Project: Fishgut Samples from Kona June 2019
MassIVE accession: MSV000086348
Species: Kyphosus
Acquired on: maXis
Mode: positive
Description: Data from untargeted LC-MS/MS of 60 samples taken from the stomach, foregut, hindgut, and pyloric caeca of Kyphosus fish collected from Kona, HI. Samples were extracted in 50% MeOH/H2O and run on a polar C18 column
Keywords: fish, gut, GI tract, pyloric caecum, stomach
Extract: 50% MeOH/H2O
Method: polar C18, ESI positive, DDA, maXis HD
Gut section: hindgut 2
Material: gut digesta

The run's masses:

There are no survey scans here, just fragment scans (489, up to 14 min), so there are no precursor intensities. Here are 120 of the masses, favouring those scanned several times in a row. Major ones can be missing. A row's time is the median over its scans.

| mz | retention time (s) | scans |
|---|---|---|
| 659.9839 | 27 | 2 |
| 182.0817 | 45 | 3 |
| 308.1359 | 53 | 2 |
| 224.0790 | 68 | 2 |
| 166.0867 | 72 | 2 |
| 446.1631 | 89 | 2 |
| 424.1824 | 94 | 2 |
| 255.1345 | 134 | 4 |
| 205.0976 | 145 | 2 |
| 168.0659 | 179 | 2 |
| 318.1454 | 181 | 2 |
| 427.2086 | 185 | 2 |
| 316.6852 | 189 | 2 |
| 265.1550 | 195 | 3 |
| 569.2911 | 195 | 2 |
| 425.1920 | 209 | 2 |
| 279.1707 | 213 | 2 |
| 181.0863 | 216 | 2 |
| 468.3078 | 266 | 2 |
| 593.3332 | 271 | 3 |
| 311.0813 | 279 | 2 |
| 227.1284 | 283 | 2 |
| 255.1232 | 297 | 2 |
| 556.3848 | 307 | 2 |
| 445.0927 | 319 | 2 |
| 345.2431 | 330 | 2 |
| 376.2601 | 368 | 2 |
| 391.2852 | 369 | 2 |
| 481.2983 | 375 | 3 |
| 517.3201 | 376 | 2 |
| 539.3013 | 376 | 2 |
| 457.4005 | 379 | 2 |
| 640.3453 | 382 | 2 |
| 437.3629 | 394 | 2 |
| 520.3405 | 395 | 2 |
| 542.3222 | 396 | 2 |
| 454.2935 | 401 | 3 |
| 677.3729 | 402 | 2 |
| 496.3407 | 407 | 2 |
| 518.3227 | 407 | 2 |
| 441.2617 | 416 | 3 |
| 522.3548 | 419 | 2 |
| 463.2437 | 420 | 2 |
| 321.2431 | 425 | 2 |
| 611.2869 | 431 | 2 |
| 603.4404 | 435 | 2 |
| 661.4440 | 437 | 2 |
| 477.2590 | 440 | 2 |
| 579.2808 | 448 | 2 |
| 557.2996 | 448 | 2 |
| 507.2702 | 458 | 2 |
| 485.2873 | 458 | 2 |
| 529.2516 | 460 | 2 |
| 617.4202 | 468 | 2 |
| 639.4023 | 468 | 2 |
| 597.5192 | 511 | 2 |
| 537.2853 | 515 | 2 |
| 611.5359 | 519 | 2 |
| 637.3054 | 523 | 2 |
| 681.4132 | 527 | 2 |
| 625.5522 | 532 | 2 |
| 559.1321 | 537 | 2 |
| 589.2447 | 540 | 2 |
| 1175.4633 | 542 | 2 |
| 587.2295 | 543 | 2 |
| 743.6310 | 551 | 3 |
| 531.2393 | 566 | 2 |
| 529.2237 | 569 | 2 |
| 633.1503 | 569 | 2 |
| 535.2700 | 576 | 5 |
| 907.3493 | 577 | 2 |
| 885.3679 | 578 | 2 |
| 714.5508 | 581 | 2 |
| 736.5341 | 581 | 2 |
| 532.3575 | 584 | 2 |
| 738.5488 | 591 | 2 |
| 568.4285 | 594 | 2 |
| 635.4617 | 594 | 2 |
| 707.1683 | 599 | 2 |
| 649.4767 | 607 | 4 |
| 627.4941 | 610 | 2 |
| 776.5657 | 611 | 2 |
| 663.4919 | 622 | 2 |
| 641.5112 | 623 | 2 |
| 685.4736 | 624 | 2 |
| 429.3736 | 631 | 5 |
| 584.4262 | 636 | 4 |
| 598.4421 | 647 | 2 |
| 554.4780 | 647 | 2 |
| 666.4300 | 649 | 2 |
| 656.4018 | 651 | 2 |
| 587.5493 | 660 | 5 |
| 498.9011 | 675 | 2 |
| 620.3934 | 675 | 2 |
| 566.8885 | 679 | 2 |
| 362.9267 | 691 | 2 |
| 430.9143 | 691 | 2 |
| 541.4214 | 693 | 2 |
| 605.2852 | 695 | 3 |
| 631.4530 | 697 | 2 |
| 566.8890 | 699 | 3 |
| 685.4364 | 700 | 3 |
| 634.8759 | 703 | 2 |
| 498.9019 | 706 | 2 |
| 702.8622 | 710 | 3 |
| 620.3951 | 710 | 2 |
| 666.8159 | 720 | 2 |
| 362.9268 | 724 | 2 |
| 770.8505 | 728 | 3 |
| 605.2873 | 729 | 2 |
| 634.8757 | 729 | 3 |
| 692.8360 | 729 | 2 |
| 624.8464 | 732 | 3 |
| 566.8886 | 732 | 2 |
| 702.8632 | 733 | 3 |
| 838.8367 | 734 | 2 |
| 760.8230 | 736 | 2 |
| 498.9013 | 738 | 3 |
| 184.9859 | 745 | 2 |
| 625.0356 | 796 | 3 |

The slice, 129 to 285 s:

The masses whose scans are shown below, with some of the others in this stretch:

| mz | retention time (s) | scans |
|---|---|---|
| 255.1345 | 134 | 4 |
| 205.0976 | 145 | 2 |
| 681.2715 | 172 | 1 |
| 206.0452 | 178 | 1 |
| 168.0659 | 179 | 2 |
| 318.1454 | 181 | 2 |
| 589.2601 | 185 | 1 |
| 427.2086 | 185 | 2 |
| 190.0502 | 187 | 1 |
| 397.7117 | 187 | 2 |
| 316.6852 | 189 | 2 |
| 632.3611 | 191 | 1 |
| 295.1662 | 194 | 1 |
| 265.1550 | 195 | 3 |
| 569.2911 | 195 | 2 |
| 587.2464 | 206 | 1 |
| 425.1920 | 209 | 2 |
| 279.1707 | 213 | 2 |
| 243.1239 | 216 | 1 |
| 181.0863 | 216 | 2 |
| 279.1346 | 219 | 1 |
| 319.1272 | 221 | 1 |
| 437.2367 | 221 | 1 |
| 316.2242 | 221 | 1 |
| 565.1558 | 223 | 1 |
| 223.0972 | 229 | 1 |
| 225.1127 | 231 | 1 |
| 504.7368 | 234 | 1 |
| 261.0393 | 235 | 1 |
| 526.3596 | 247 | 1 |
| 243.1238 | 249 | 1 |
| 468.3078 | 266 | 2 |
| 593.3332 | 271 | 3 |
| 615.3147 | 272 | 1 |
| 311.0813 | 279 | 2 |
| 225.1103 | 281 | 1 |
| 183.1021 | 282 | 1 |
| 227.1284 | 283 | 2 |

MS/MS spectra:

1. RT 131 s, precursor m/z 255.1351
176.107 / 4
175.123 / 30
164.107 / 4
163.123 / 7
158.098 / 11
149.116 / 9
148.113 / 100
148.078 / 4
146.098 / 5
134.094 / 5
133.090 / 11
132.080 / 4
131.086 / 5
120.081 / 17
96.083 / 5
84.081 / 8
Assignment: Peaks explained: 175.123 C11H15N2+, 158.098 C11H12N+, 148.113 C10H14N+, 120.081 C8H10N+. Ion C12H19N2O4+, likely [M+H]+ of C12H18N2O4; structure open. Estimated probability 0.90.

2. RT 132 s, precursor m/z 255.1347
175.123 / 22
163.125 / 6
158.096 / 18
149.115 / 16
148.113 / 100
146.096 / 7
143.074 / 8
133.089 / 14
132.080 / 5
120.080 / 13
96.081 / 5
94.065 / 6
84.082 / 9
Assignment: Fragment formulas: 175.123 C11H15N2+, 148.113 C10H14N+, 120.080 C8H10N+. Ion C12H19N2O4+, likely [M+H]+ of C12H18N2O4; structure open. Estimated probability 0.90.

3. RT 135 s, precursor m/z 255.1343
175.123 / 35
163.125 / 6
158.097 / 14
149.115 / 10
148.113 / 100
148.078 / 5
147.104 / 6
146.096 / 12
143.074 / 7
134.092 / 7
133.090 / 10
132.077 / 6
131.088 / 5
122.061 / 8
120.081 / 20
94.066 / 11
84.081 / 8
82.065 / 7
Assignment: Assigned product ions: 175.123 C11H15N2+, 158.097 C11H12N+, 148.113 C10H14N+, 146.096 C10H12N+, 120.081 C8H10N+, 94.066 C6H8N+. Ion C12H19N2O4+, likely [M+H]+ of C12H18N2O4; structure open. Estimated probability 0.91.

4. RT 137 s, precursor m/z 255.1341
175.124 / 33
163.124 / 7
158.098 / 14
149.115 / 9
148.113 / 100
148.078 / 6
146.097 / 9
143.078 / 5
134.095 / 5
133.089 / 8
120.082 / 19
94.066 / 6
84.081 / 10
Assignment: Assigned product ions: 175.124 C11H15N2+, 163.124 C10H15N2+, 148.113 C10H14N+, 146.097 C10H12N+, 120.082 C8H10N+, 84.081 C5H10N+. Ion C12H19N2O4+, likely [M+H]+ of C12H18N2O4; structure open. Estimated probability 0.91.

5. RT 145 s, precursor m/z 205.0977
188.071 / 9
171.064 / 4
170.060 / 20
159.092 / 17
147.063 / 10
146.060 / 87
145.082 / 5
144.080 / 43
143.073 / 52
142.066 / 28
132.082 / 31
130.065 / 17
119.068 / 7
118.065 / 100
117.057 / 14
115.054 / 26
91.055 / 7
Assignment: Fragment formulas: 170.060 C11H8NO+, 146.060 C9H8NO+, 144.080 C10H10N+, 142.066 C10H8N+, 118.065 C8H8N+, 115.054 C9H7+. [M+H]+, C11H12N2O2, NC(Cc1c[nH]c2ccccc12)C(=O)O, Tryptophan [level 2]

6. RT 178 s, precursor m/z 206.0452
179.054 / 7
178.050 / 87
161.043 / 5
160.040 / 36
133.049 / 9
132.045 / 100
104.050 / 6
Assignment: Neutral formula C10H7NO4 ([M+H]+); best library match xanthurenic acid, SMILES O=C(O)c1cc(O)c2cccc(O)c2n1.

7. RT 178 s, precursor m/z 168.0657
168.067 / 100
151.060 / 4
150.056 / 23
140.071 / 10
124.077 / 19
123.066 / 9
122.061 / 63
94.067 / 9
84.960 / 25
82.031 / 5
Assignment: Ion C8H10NO3+, likely [M+H]+ of C8H9NO3; structure open. Estimated probability 0.99.
Possible structures for C8H9NO3 [M+H]+ (probability): Pyridoxal, Cc1ncc(CO)c(C=O)c1O: 0.23; 2-hydroxy-3-pyridin-3-ylpropanoic acid, O=C(O)C(O)Cc1cccnc1: 0.05; other: 0.72

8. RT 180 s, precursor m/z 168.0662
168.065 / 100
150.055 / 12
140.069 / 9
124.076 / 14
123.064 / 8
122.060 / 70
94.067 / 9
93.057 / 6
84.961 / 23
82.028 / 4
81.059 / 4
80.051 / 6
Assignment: Fragment formulas: 150.055 C8H8NO2+, 124.076 C7H10NO+, 122.060 C7H8NO+. Ion C8H10NO3+, likely [M+H]+ of C8H9NO3; structure open. Estimated probability 0.99.
Possible structures for C8H9NO3 [M+H]+ (probability): Pyridoxal, Cc1ncc(CO)c(C=O)c1O: 0.23; 2-hydroxy-3-pyridin-3-ylpropanoic acid, O=C(O)C(O)Cc1cccnc1: 0.05; other: 0.72

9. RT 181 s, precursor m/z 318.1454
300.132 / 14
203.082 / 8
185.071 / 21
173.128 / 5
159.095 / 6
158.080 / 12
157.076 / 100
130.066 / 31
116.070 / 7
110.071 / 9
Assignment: Fragment formulas: 185.071 C11H9N2O+, 157.076 C10H9N2+, 130.066 C9H8N+. Tentative composition C16H20N3O4+. Estimated probability 0.70.
Possible structures for C16H19N3O4 [M+H]+ (probability): Polanrazine F, CC(C)C1(O)N=C(O)C(O)(Cc2c[nH]c3ccccc23)N=C1O: 0.10; CC(CO)C1NC(=O)C2CC3(O)c4ccccc4NC3N2C1=O (in silico): 0.05; other: 0.85

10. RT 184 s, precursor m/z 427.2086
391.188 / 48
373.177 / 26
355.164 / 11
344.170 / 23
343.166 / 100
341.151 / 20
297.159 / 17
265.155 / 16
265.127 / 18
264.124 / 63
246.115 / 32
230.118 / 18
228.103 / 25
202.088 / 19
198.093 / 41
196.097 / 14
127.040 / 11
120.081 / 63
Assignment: Peaks explained: 391.188 C20H27N2O6+, 343.166 C19H23N2O4+, 264.124 C14H18NO4+, 120.081 C8H10N+. Ion C20H31N2O8+, likely [M+H]+ of C20H30N2O8; structure open. Estimated probability 0.94. Likely class: Carboxylic acids and derivatives.
Possible structures for C20H30N2O8 [M+H]+ (probability): CC(C)C(NC(=O)C(Cc1ccccc1)NCC(=O)C(O)C(O)C(O)CO)C(=O)O (in silico): 0.13; other: 0.87

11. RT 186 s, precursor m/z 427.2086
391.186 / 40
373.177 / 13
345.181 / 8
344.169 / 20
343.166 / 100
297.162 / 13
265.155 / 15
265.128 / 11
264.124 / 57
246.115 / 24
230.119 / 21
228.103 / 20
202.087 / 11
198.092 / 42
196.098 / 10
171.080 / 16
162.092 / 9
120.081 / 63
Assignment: Fragments: 391.186 C20H27N2O6+, 343.166 C19H23N2O4+, 264.124 C14H18NO4+, 230.119 C14H16NO2+, 198.092 C13H12NO+, 120.081 C8H10N+. Ion C20H31N2O8+, likely [M+H]+ of C20H30N2O8; structure open. Estimated probability 0.96. Likely class: Carboxylic acids and derivatives.
Possible structures for C20H30N2O8 [M+H]+ (probability): CC(C)C(NC(=O)C(Cc1ccccc1)NCC(=O)C(O)C(O)C(O)CO)C(=O)O (in silico): 0.13; other: 0.87

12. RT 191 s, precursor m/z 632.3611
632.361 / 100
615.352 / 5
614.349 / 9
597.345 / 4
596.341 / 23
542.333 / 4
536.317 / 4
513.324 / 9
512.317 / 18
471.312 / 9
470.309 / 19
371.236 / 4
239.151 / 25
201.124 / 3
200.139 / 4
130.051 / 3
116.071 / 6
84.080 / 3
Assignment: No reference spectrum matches. No confident formula. Losses from the precursor: 2 H2O to 596.341, C6H10O5 to 470.309. Small ions: 130.051 C5H8NO3+, 116.071 C5H10NO2+.

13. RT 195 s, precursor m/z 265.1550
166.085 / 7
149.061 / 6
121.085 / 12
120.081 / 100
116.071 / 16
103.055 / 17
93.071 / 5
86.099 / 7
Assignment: Assigned product ions: 120.081 C8H10N+, 116.071 C5H10NO2+, 103.055 C8H7+, 93.071 C7H9+. Ion C14H21N2O3+, likely [M+H]+ of C14H20N2O3; structure open. Estimated probability 0.99.

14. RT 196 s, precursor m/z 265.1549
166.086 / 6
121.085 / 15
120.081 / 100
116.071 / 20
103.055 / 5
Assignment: Peaks explained: 166.086 C9H12NO2+, 120.081 C8H10N+, 116.071 C5H10NO2+, 103.055 C8H7+. Ion C14H21N2O3+, likely [M+H]+ of C14H20N2O3; structure open. Estimated probability 0.99. Likely class: Carboxylic acids and derivatives.

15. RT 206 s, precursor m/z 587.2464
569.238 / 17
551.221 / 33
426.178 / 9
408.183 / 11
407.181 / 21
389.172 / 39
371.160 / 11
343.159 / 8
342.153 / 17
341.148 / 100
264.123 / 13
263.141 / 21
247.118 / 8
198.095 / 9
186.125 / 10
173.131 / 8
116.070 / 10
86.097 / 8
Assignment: Fragment formulas: 569.238 C26H37N2O12+, 407.181 C20H27N2O7+, 389.172 C20H25N2O6+, 263.141 C14H19N2O3+. Tentative composition C26H39N2O13+. Estimated probability 0.61.

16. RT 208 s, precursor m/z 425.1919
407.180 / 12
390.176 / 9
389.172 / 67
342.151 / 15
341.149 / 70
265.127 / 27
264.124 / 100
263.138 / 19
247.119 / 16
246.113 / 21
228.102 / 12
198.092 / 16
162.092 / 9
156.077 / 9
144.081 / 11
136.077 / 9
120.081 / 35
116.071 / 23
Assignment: Assigned product ions: 389.172 C20H25N2O6+, 341.149 C19H21N2O4+, 264.124 C14H18NO4+, 246.113 C14H16NO3+, 120.081 C8H10N+, 116.071 C5H10NO2+. Ion C20H29N2O8+, likely [M+H]+ of C20H28N2O8; structure open. Estimated probability 0.97.
Possible structures for C20H28N2O8 [M+H]+ (probability): O=C(CNC(Cc1ccccc1)C(=O)N1CCCC1C(=O)O)C(O)C(O)C(O)CO (in silico): 0.19; O=C(O)C1CCCN1C(=O)C(Cc1ccccc1)NCC1(O)OC(CO)C(O)C1O (in silico): 0.04; other: 0.77

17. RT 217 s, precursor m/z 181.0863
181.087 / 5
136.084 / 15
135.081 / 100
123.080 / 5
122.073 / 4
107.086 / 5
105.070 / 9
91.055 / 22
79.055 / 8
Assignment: Assigned product ions: 135.081 C9H11O+, 105.070 C8H9+, 91.055 C7H7+. Composition C10H13O3+; not identified further. Estimated probability 1.00.

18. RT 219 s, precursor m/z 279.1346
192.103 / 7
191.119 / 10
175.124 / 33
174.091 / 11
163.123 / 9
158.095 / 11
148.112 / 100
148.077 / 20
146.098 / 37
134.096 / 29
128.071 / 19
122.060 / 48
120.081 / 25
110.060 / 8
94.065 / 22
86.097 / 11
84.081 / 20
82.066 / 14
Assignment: Tentative composition C14H19N2O4+. This ion alone may not settle the call. Estimated probability 0.52.

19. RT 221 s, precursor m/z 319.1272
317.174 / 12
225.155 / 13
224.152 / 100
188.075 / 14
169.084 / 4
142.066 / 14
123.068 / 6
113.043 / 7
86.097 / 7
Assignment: Tentative composition C14H20N2NaO5+. This ion alone may not settle the call. Estimated probability 0.60.

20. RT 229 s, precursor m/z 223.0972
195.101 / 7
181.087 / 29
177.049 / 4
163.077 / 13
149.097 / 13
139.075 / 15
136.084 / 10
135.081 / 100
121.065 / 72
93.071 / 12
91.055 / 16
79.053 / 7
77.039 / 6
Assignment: Peaks explained: 135.081 C9H11O+, 121.065 C8H9O+. Ion C12H15O4+, likely [M+H]+ of C12H14O4; structure open. Estimated probability 0.85.

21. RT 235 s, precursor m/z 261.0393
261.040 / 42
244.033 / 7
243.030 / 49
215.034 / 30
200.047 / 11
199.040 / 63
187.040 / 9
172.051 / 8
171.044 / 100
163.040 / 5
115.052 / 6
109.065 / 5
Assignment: Fragments: 199.040 C12H7O3+, 171.044 C11H7O2+. Ion C13H9O6+, likely [M+H]+ of C13H8O6; structure open. Estimated probability 0.96.
Possible structures for C13H8O6 [M+H]+ (probability): Urolithin D, O=c1oc2c(O)c(O)ccc2c2cc(O)c(O)cc12: 0.36; 6-(2-carboxyethenyl)-4-oxochromene-2-carboxylic acid, O=C(O)C=Cc1ccc2oc(C(=O)O)cc(=O)c2c1: 0.03; other: 0.61

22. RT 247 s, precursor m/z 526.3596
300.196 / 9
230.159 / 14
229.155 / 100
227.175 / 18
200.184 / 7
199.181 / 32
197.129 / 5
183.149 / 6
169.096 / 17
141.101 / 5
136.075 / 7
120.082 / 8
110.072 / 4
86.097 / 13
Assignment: Peaks explained: 229.155 C11H21N2O3+, 227.175 C12H23N2O2+, 199.181 C11H23N2O+. Ion C26H48N5O6+, likely [M+H]+ of C26H47N5O6; structure open. Estimated probability 0.93. Likely class: Polypeptides.

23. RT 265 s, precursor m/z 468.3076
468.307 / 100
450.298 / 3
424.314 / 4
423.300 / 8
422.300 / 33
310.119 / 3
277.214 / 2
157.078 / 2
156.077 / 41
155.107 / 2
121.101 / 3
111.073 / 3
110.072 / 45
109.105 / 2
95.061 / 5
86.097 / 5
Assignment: Peaks explained: 156.077 C6H10N3O2+, 110.072 C5H8N3+, 86.097 C5H12N+. Ion C24H42N3O6+, likely [M+H]+ of C24H41N3O6; structure open. Estimated probability 0.95.

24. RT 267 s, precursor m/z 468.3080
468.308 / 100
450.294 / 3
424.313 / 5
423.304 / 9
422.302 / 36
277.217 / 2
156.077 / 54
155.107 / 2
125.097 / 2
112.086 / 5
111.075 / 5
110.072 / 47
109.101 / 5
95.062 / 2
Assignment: Fragments: 422.302 C23H40N3O4+, 156.077 C6H10N3O2+, 110.072 C5H8N3+. Level 3: related to *NC(Cc1cnc[nH]1)C(=O)O with * = one 13:1 alkyl chain, with +C5H8O4 (+132.0423 Da). Ion C24H42N3O6+, neutral C24H41N3O6. Treat the relationship as a lead only.

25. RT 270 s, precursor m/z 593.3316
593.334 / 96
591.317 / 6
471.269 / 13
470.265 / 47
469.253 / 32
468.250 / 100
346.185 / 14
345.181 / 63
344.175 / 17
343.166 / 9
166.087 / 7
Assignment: Peaks explained: 470.265 C26H36N3O5+, 468.250 C26H34N3O5+, 345.181 C19H25N2O4+. [M+H]+ of C33H44N4O6; best candidate, uncertain: Urobilinogen, CCC1=C(C)C(Cc2[nH]c(Cc3[nH]c(CC4NC(=O)C(C)=C4CC)c(C)c3CCC(=O)O)c(CCC(=O)O)c2C)NC1=O. Estimated probability 0.59.
Possible structures for C33H44N4O6 [M+H]+ (probability): Urobilinogen, CCC1=C(C)C(Cc2[nH]c(Cc3[nH]c(CC4NC(=O)C(C)=C4CC)c(C)c3CCC(=O)O)c(CCC(=O)O)c2C)NC1=O: 0.59; CCC=C(C)C(Cc1[nH]c(C=C2N=C(CC3NC(=O)C(C)=C3CC)C(C)=C2CCC(=O)O)c(CCC(=O)O)c1C)NC=O: 0.04; CCC1=C(C)C(Cc2[nH]c(Cc3[nH]c(CC4NC(=O)C(CC)=C4C)c(C)c3CCC(=O)O)c(CCC(=O)O)c2C)NC1=O: 0.04; other: 0.33

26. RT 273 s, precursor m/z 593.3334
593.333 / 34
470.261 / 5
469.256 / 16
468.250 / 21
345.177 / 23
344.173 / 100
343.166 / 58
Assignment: Fragment formulas: 468.250 C26H34N3O5+, 343.166 C19H23N2O4+. Ion C33H45N4O6+, likely [M+H]+ of C33H44N4O6; structure open. Estimated probability 0.73. Likely class: Tetrapyrroles and derivatives.
Possible structures for C33H44N4O6 [M+H]+ (probability): CCC1=C(C)C(Cc2[nH]c(C=C3N=C(CC4NC(=O)C(C)C4CC)C(C)=C3CCC(=O)O)c(CCC(=O)O)c2C)NC1=O (in silico): 0.16; other: 0.84

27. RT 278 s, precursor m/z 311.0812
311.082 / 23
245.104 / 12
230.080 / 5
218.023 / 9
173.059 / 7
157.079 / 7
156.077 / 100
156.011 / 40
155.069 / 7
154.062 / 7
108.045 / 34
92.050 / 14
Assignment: Fragment formulas: 245.104 C12H13N4O2+, 218.023 C6H8N3O4S+, 156.077 C6H10N3O2+, 156.011 C6H6NO2S+, 108.045 C6H6NO+, 92.050 C6H6N+. Likely Sulfadimethoxine, COc1cc(NS(=O)(=O)c2ccc(N)cc2)nc(OC)n1 (C12H14N4O4S, [M+H]+). Estimated probability 0.79.
Possible structures for C12H14N4O4S [M+H]+ (probability): Sulfadimethoxine, COc1cc(NS(=O)(=O)c2ccc(N)cc2)nc(OC)n1: 0.79; sulphamoprine, COc1cc(OC)nc(NS(=O)(=O)c2ccc(N)cc2)n1: 0.09; Sulfadoxine, COc1ncnc(NS(=O)(=O)c2ccc(N)cc2)c1OC: 0.05; other: 0.07

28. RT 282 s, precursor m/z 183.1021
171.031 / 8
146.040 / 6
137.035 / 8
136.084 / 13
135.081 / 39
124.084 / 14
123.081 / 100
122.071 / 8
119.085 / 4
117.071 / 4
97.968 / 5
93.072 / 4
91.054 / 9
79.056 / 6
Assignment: Assigned product ions: 135.081 C9H11O+, 123.081 C8H11O+, 119.085 C9H11+, 117.071 C9H9+, 91.054 C7H7+. Composition C10H15O3+; not identified further. Estimated probability 0.96.

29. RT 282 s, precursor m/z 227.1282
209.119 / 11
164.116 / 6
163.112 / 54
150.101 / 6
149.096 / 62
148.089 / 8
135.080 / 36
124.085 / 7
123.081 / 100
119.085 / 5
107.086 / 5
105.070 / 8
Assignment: Ion C12H19O4+, likely [M+H]+ of C12H18O4; structure open. Estimated probability 0.79.
Possible structures for C12H18O4 [M+H]+ (probability): 12-hydroxyjasmonic acid, O=C(O)CC1CCC(=O)C1CC=CCCO: 0.10; Cc1c(CCC(=O)O)oc(CC(C)O)c1C (in silico): 0.03; other: 0.87

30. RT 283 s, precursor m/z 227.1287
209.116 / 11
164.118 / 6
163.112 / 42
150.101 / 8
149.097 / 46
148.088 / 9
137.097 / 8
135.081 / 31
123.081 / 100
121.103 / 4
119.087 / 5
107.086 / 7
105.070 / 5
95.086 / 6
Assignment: Peaks explained: 163.112 C11H15O+, 149.097 C10H13O+, 137.097 C9H13O+, 135.081 C9H11O+, 123.081 C8H11O+, 107.086 C8H11+. Ion C12H19O4+, likely [M+H]+ of C12H18O4; structure open. Estimated probability 0.80.
Possible structures for C12H18O4 [M+H]+ (probability): 12-hydroxyjasmonic acid, O=C(O)CC1CCC(=O)C1CC=CCCO: 0.10; Cc1c(CCC(=O)O)oc(CC(C)O)c1C (in silico): 0.03; other: 0.87

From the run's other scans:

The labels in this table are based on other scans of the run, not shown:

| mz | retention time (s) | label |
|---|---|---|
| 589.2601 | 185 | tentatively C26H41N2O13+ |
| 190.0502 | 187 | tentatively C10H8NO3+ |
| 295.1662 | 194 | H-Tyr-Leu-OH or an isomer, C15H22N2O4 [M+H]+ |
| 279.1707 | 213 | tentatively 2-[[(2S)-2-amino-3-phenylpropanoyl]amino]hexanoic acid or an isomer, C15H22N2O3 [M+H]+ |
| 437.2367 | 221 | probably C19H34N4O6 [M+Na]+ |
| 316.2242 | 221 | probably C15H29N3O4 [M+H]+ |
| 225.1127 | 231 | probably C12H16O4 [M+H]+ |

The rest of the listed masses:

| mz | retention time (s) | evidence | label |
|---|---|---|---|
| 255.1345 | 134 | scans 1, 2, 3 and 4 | probably C12H18N2O4 [M+H]+ |
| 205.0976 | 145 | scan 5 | putatively Tryptophan, C11H12N2O2 [M+H]+ |
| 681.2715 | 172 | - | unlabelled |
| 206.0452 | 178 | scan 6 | putatively xanthurenic acid, C10H7NO4 [M+H]+ |
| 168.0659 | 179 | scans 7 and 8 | probably C8H9NO3 [M+H]+ |
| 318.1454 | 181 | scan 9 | tentatively C16H20N3O4+ |
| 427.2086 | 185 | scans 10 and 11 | probably C20H30N2O8 [M+H]+ |
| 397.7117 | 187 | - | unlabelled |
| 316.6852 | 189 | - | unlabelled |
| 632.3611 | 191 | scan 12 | unlabelled |
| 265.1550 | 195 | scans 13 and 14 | probably C14H20N2O3 [M+H]+ |
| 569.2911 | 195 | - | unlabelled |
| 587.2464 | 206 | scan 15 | tentatively C26H39N2O13+ |
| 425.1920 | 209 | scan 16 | probably C20H28N2O8 [M+H]+ |
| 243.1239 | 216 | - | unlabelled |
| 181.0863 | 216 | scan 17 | C10H13O3+ |
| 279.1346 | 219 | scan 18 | tentatively C14H19N2O4+ |
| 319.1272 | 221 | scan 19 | tentatively C14H20N2NaO5+ |
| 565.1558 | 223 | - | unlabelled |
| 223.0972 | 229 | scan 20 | probably C12H14O4 [M+H]+ |
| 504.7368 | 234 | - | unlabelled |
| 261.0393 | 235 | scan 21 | probably C13H8O6 [M+H]+ |
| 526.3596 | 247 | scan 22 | probably C26H47N5O6 [M+H]+ |
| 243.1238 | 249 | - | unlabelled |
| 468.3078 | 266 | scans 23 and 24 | probably C24H41N3O6 [M+H]+ |
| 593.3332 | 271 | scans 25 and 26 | tentatively Urobilinogen, C33H44N4O6 [M+H]+ |
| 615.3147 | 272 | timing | probably [M+Na]+ of the molecule that gives 593.3332 (tentatively Urobilinogen) |
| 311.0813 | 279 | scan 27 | likely Sulfadimethoxine, C12H14N4O4S [M+H]+, often an added standard |
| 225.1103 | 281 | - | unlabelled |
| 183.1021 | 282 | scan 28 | C10H15O3+ |
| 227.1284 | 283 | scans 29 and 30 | probably C12H18O4 [M+H]+ |

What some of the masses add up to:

- At 271 s, 2 masses probably come from one molecule, tentatively Urobilinogen (C33H44N4O6): 593.3332 [M+H]+ and 615.3147 [M+Na]+.